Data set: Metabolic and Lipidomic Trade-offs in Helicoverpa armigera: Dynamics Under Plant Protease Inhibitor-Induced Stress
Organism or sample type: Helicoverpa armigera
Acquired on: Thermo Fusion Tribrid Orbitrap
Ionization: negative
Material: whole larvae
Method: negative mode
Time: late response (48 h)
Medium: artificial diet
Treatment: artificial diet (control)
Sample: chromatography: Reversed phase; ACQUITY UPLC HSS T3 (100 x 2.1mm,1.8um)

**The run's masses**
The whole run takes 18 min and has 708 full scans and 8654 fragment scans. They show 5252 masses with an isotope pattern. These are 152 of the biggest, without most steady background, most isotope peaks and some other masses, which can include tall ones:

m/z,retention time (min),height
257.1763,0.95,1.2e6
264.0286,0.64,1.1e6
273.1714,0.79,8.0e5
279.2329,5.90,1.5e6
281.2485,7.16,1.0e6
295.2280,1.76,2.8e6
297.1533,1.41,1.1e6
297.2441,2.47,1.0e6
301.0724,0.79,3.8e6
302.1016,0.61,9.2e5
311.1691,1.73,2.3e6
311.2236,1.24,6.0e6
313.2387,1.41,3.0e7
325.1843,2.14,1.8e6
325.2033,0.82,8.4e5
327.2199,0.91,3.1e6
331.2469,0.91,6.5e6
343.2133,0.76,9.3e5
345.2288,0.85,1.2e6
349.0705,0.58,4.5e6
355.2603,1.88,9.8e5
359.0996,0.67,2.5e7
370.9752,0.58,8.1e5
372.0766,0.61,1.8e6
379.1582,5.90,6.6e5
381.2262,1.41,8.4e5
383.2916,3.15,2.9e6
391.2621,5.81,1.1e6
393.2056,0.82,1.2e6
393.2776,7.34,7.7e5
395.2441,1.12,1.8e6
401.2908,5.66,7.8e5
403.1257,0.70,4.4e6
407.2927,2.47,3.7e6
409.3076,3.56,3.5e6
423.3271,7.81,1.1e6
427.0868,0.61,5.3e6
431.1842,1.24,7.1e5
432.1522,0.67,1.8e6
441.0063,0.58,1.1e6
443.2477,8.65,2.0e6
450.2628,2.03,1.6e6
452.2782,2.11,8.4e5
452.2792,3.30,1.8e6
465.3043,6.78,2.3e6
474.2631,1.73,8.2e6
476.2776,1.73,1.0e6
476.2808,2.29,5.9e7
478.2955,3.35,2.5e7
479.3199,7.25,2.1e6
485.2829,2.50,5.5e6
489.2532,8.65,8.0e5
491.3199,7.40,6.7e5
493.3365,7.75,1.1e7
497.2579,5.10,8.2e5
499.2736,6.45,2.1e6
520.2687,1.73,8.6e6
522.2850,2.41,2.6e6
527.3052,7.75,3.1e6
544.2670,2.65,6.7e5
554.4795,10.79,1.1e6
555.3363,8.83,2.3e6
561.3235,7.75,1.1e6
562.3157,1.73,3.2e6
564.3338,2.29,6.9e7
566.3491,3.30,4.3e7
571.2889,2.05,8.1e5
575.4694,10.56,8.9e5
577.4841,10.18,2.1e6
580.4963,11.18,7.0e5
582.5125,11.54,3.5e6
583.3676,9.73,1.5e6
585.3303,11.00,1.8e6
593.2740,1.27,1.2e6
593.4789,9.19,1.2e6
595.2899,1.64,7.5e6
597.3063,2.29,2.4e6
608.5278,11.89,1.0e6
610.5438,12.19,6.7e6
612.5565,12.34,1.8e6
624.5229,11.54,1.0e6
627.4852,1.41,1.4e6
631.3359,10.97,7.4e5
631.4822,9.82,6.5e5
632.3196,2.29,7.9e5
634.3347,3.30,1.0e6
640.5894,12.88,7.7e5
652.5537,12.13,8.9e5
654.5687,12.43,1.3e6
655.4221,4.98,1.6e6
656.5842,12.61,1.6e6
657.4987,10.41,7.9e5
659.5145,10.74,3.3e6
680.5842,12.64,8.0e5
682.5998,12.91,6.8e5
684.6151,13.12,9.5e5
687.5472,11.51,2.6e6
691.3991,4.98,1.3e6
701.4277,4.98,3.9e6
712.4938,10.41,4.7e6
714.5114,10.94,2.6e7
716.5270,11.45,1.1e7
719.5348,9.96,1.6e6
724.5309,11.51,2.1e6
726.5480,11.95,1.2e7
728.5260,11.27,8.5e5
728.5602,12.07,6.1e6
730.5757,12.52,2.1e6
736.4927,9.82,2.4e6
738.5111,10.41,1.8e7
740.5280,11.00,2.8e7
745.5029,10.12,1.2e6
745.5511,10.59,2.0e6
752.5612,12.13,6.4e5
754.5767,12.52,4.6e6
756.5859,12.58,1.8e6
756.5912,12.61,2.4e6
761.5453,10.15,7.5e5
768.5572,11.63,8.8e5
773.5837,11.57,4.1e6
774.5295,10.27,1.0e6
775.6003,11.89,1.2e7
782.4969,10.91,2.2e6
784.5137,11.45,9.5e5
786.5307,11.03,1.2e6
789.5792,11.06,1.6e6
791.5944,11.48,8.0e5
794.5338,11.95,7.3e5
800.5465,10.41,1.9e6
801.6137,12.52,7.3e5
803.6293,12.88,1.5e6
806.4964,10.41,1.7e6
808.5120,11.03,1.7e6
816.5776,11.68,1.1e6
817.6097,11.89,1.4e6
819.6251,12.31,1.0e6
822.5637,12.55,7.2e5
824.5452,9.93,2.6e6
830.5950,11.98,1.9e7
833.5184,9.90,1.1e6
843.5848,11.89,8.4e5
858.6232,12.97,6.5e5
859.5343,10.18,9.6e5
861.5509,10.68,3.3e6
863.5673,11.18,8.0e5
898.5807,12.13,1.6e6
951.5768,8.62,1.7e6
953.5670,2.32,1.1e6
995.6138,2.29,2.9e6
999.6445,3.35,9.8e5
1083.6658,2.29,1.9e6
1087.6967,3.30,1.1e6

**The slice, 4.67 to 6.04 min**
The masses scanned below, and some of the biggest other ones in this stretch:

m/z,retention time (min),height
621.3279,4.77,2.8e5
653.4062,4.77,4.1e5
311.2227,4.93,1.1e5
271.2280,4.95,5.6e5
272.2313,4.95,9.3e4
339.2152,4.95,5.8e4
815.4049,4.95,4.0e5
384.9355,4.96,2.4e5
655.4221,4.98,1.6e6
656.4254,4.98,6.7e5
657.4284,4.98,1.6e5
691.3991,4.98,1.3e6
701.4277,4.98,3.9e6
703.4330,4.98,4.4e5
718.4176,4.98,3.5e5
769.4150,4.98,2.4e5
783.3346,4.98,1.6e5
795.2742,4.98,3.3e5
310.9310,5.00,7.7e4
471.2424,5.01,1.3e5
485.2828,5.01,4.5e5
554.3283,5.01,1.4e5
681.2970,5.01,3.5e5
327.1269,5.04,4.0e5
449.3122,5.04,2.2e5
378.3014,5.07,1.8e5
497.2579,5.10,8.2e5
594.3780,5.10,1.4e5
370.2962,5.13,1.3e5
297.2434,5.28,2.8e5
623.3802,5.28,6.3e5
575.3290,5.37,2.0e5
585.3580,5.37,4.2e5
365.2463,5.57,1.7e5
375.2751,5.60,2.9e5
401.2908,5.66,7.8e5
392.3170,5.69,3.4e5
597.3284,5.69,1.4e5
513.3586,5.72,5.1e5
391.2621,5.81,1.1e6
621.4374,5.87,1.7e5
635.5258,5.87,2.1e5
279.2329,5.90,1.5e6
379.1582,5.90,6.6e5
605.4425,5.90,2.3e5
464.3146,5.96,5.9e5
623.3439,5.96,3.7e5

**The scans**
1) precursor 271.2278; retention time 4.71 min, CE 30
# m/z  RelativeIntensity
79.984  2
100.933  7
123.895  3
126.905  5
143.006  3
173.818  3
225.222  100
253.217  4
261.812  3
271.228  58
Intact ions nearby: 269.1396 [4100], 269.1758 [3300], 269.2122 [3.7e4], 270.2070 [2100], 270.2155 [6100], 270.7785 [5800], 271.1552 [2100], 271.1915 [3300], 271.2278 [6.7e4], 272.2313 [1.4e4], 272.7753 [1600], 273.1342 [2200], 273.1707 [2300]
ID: The ion is C16H31O3-. Confidence 1.00. Class: Fatty Acyls.
Fragment ions:
m/z 225.222 C15H29O-
m/z 271.228 C16H31O3- precursor

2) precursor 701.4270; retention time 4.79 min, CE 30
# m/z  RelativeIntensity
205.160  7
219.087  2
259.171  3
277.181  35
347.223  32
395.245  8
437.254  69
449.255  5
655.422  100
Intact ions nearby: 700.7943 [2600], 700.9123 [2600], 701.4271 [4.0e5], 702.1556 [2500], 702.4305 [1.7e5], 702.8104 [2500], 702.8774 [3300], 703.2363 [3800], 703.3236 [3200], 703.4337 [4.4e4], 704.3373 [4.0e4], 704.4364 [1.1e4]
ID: The ion is C40H61O10-. Confidence 0.98.
Fragment ions:
m/z 205.160 C14H21O-
m/z 277.181 C17H25O3-
m/z 347.223 C21H31O4-
m/z 395.245 C22H35O6-
m/z 437.254 C24H37O7-
m/z 449.255 C25H37O7-
m/z 655.422 C39H59O8-

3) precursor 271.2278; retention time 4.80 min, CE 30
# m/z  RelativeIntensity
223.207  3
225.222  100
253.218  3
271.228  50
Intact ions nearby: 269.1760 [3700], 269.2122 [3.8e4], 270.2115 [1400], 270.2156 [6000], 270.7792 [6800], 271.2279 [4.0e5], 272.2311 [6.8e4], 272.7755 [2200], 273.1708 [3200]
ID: The ion is C16H31O3-. Confidence 1.00. Class: Fatty Acyls.
Fragment ions:
m/z 225.222 C15H29O-
m/z 271.228 C16H31O3- precursor

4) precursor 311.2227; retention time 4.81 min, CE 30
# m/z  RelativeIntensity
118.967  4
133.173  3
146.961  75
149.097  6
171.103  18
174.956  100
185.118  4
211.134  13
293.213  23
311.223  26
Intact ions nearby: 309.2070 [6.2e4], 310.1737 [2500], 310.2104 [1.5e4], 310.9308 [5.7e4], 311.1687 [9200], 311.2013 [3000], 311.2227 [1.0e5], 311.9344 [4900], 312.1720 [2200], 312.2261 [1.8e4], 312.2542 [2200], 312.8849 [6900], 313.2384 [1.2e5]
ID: Tentative composition C18H31O4-. Much of the strong signal is not assigned to this ion.

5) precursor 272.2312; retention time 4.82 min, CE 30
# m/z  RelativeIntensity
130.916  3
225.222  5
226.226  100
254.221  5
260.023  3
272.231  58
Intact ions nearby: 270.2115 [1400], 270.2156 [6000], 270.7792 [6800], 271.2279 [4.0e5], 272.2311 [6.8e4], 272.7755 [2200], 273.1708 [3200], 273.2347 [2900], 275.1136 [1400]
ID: The ion is C16H31O3-. The selected precursor is its M+1 isotope peak.

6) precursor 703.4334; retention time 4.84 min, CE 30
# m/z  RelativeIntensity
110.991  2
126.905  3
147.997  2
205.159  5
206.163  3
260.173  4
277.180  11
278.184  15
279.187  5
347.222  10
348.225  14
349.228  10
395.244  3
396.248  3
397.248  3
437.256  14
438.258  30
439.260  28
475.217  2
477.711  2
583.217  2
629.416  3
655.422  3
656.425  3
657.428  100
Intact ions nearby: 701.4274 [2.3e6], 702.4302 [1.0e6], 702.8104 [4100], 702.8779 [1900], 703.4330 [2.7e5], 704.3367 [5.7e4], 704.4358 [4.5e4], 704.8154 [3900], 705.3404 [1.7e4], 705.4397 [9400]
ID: Tentative composition C40H61O10-. The selected precursor is its M+2 isotope peak.

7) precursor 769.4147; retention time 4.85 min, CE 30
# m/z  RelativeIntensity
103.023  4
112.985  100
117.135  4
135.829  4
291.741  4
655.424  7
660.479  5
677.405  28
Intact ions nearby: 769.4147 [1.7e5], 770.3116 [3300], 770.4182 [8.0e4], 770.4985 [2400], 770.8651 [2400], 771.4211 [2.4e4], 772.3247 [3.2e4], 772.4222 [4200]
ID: Appears at about the same time as scan 2, and together they fit one molecule, C39H60O8, as [M+HCOO]- there and [M+HCOO+HCOONa]- here. Without that clue: The ion is C41H60F3O10-. Confidence 0.97. Class: Benzene and substituted derivatives. Another ion of the same compound would help confirm this.
Fragment ions:
m/z 112.985 C2F3O2-

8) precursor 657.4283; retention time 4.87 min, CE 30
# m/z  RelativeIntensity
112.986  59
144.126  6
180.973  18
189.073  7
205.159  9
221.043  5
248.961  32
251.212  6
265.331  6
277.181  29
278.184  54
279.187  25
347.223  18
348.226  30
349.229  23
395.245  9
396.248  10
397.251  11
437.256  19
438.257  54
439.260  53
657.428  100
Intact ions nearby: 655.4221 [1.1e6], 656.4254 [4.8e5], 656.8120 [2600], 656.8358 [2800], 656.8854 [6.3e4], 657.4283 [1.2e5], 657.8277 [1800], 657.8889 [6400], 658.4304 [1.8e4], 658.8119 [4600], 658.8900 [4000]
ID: Tentative composition C39H59O8-. The selected precursor is its M+2 isotope peak.

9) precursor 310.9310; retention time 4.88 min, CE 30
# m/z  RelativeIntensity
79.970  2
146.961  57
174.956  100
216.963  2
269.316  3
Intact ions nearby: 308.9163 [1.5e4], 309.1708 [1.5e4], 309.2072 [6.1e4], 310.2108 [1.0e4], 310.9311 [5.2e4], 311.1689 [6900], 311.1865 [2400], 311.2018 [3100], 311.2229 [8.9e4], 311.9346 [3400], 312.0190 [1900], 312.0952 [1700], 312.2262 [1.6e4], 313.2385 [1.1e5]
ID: Reads as inorganic or metal-containing ion. Confidence 0.65. The spectrum may be mixed.

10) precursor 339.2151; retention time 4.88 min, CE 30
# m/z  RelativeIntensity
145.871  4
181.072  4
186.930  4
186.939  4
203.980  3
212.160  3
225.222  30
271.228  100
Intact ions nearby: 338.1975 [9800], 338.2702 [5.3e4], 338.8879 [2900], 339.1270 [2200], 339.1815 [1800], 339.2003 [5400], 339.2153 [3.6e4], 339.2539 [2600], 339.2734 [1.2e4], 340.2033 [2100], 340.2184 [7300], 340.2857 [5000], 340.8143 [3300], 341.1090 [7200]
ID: Tentative composition C17H32NaO5-. Another ion of the same compound would help confirm this. Confidence 0.75.
Fragment ions:
m/z 225.222 C15H29O-
m/z 271.228 C16H31O3-

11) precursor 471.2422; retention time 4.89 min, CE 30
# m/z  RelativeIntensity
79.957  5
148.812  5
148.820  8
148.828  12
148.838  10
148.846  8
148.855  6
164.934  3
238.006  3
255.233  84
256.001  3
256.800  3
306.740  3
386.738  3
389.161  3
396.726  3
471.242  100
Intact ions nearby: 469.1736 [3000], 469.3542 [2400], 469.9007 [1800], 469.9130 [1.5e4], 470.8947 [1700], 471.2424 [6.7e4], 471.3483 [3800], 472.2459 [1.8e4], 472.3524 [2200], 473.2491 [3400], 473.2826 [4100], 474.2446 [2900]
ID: Tentative formulas, best first: C27H35O7- 0.16.

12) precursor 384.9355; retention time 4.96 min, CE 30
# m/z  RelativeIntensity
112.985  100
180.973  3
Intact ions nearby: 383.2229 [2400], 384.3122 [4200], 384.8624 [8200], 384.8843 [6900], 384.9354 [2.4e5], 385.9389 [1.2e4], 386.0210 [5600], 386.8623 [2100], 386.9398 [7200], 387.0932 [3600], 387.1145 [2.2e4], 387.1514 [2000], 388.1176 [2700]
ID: Likely salt cluster ion: C6O6F9Na2-. Confidence 0.96.

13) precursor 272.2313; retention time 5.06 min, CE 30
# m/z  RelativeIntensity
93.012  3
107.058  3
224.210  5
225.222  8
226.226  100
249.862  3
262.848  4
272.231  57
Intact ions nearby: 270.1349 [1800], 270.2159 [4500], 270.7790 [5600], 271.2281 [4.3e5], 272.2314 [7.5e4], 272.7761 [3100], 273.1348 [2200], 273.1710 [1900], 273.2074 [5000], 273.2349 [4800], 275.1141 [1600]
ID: The ion is C16H31O3-. The selected precursor is its M+1 isotope peak.

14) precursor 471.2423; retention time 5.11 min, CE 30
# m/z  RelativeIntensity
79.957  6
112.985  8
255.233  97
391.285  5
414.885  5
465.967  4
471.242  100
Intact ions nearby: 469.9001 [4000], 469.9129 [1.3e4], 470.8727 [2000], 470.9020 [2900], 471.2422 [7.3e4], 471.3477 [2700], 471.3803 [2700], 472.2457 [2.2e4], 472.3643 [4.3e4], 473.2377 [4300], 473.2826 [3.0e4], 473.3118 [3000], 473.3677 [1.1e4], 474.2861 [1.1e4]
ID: Tentative formulas, best first: C24H39O7S- 0.19.

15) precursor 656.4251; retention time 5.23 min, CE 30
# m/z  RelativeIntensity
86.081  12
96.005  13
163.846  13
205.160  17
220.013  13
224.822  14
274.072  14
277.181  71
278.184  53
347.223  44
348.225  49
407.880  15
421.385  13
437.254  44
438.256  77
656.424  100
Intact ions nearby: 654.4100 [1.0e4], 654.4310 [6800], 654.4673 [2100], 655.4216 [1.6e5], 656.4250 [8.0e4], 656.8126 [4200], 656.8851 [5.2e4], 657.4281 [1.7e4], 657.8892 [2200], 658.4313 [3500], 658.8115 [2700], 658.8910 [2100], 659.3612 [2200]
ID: The ion is C39H59O8-. The selected precursor is its M+1 isotope peak.

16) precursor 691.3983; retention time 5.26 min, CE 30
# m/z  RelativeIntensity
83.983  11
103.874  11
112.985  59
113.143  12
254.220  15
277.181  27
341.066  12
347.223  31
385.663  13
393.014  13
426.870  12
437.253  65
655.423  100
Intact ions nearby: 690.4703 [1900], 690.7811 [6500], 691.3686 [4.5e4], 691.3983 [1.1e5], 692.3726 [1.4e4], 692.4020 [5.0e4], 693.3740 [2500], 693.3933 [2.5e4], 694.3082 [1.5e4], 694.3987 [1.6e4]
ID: This mass peaks at the same time as that of scan 2, and together they fit one molecule, C39H60O8, as [M+HCOO]- there and [M+Cl]- here. So this ion is probably C39H60ClO8-.
Fragment ions:
m/z 277.181 C17H25O3-
m/z 347.223 C21H31O4-
m/z 437.253 C24H37O7-
m/z 655.423 C39H59O8-
Chance of each structure for C39H60O8 [M+Cl]-:
CC(C)(C)c1cc(CCC(=O)OCC(CO)(CO)COC(=O)CCc2cc(C(C)(C)C)c(O)c(C(C)(C)C)c2)cc(C(C)(C)C)c1O, p=49%
other, p=51%

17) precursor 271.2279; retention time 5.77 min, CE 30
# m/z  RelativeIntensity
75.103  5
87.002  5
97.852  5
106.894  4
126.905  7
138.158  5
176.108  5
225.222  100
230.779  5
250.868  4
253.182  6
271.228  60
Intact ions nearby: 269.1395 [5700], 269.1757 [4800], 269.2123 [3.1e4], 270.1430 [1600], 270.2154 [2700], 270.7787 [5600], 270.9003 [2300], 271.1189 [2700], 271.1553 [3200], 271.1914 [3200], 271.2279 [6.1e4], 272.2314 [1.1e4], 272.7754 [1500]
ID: The ion is C16H31O3-. Confidence 0.99. Class: Fatty Acyls.
Fragment ions:
m/z 225.222 C15H29O-
m/z 271.228 C16H31O3- precursor

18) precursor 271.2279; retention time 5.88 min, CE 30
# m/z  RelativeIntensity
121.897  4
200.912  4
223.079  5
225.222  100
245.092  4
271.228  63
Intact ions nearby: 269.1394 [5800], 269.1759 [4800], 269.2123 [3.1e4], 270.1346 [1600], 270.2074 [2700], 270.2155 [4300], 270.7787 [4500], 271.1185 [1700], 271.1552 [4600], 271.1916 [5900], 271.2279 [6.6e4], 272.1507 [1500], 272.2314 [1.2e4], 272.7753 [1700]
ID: The ion is C16H31O3-. Confidence 1.00. Class: Fatty Acyls.
Fragment ions:
m/z 225.222 C15H29O-
m/z 271.228 C16H31O3- precursor

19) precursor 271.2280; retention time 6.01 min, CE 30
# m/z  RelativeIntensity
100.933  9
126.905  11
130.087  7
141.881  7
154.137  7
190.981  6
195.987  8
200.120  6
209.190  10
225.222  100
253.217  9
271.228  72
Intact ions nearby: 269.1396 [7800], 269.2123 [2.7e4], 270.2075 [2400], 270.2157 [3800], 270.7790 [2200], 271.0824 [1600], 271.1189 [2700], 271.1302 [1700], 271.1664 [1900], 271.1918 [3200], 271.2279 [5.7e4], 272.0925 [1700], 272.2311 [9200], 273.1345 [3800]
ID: The ion is C16H31O3-. Confidence 1.00. Class: Fatty Acyls.
Fragment ions:
m/z 209.190 C14H25O-
m/z 225.222 C15H29O-
m/z 253.217 C16H29O2-
m/z 271.228 C16H31O3- precursor

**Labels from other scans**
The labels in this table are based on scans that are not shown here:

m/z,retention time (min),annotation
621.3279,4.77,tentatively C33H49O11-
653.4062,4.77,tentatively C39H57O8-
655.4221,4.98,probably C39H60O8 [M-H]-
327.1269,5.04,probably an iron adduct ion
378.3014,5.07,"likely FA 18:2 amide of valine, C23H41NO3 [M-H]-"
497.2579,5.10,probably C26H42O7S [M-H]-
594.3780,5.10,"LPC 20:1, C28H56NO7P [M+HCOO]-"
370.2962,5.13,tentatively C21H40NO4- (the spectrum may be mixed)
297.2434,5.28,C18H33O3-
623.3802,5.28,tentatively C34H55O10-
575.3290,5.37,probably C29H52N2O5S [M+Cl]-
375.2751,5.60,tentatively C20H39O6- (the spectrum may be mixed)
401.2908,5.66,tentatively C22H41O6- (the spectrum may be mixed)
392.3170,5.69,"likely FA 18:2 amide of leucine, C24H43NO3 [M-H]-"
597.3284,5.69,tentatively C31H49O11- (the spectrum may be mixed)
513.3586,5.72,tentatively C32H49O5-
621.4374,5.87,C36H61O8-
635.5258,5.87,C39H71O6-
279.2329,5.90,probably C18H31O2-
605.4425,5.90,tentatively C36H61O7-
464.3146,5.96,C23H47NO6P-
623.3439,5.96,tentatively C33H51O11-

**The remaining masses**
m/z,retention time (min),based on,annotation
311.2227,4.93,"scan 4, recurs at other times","tentatively C18H31O4- (the spectrum may be mixed) (perhaps background, or a peak's tail)"
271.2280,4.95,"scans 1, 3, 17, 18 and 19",C16H31O3-
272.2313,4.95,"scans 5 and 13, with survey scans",probably an isotope peak of 271.2280
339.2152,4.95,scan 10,tentatively C17H32NaO5-
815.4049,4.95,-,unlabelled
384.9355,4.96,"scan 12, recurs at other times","probably a salt cluster ion (perhaps background, or a peak's tail)"
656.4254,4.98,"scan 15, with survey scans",probably an isotope peak of 655.4221
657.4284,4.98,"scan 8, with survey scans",probably an isotope peak of 655.4221
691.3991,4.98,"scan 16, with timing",probably [M+Cl]- of the molecule that gives 655.4221 (C39H60O8)
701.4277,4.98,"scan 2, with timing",probably [M+HCOO]- of the molecule that gives 655.4221 (C39H60O8)
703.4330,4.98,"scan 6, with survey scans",probably an isotope peak of 701.4277
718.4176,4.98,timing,probably [M+NO3]- of the molecule that gives 655.4221 (C39H60O8)
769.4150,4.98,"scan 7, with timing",probably [M+CF3COO]- of the molecule that gives 655.4221 (C39H60O8)
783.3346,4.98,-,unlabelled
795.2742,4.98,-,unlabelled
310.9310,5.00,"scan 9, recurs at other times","probably an inorganic or metal-containing ion (perhaps background, or a peak's tail)"
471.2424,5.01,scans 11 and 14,unlabelled
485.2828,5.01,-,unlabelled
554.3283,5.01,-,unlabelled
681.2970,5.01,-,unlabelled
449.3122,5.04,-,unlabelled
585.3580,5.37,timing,probably [M+HCOO]- of the molecule that gives 575.3290 (C29H52N2O5S)
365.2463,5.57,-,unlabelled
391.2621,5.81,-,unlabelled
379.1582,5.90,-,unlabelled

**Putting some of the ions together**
- At 4.98 min, 5 masses probably come from one molecule, C39H60O8: 655.4221 [M-H]-, 701.4277 [M+HCOO]-, 691.3991 [M+Cl]-, 718.4176 [M+NO3]- and 769.4150 [M+CF3COO]-.
- At 5.37 min, 2 masses probably come from one molecule, C29H52N2O5S: 575.3290 [M+Cl]- and 585.3580 [M+HCOO]-.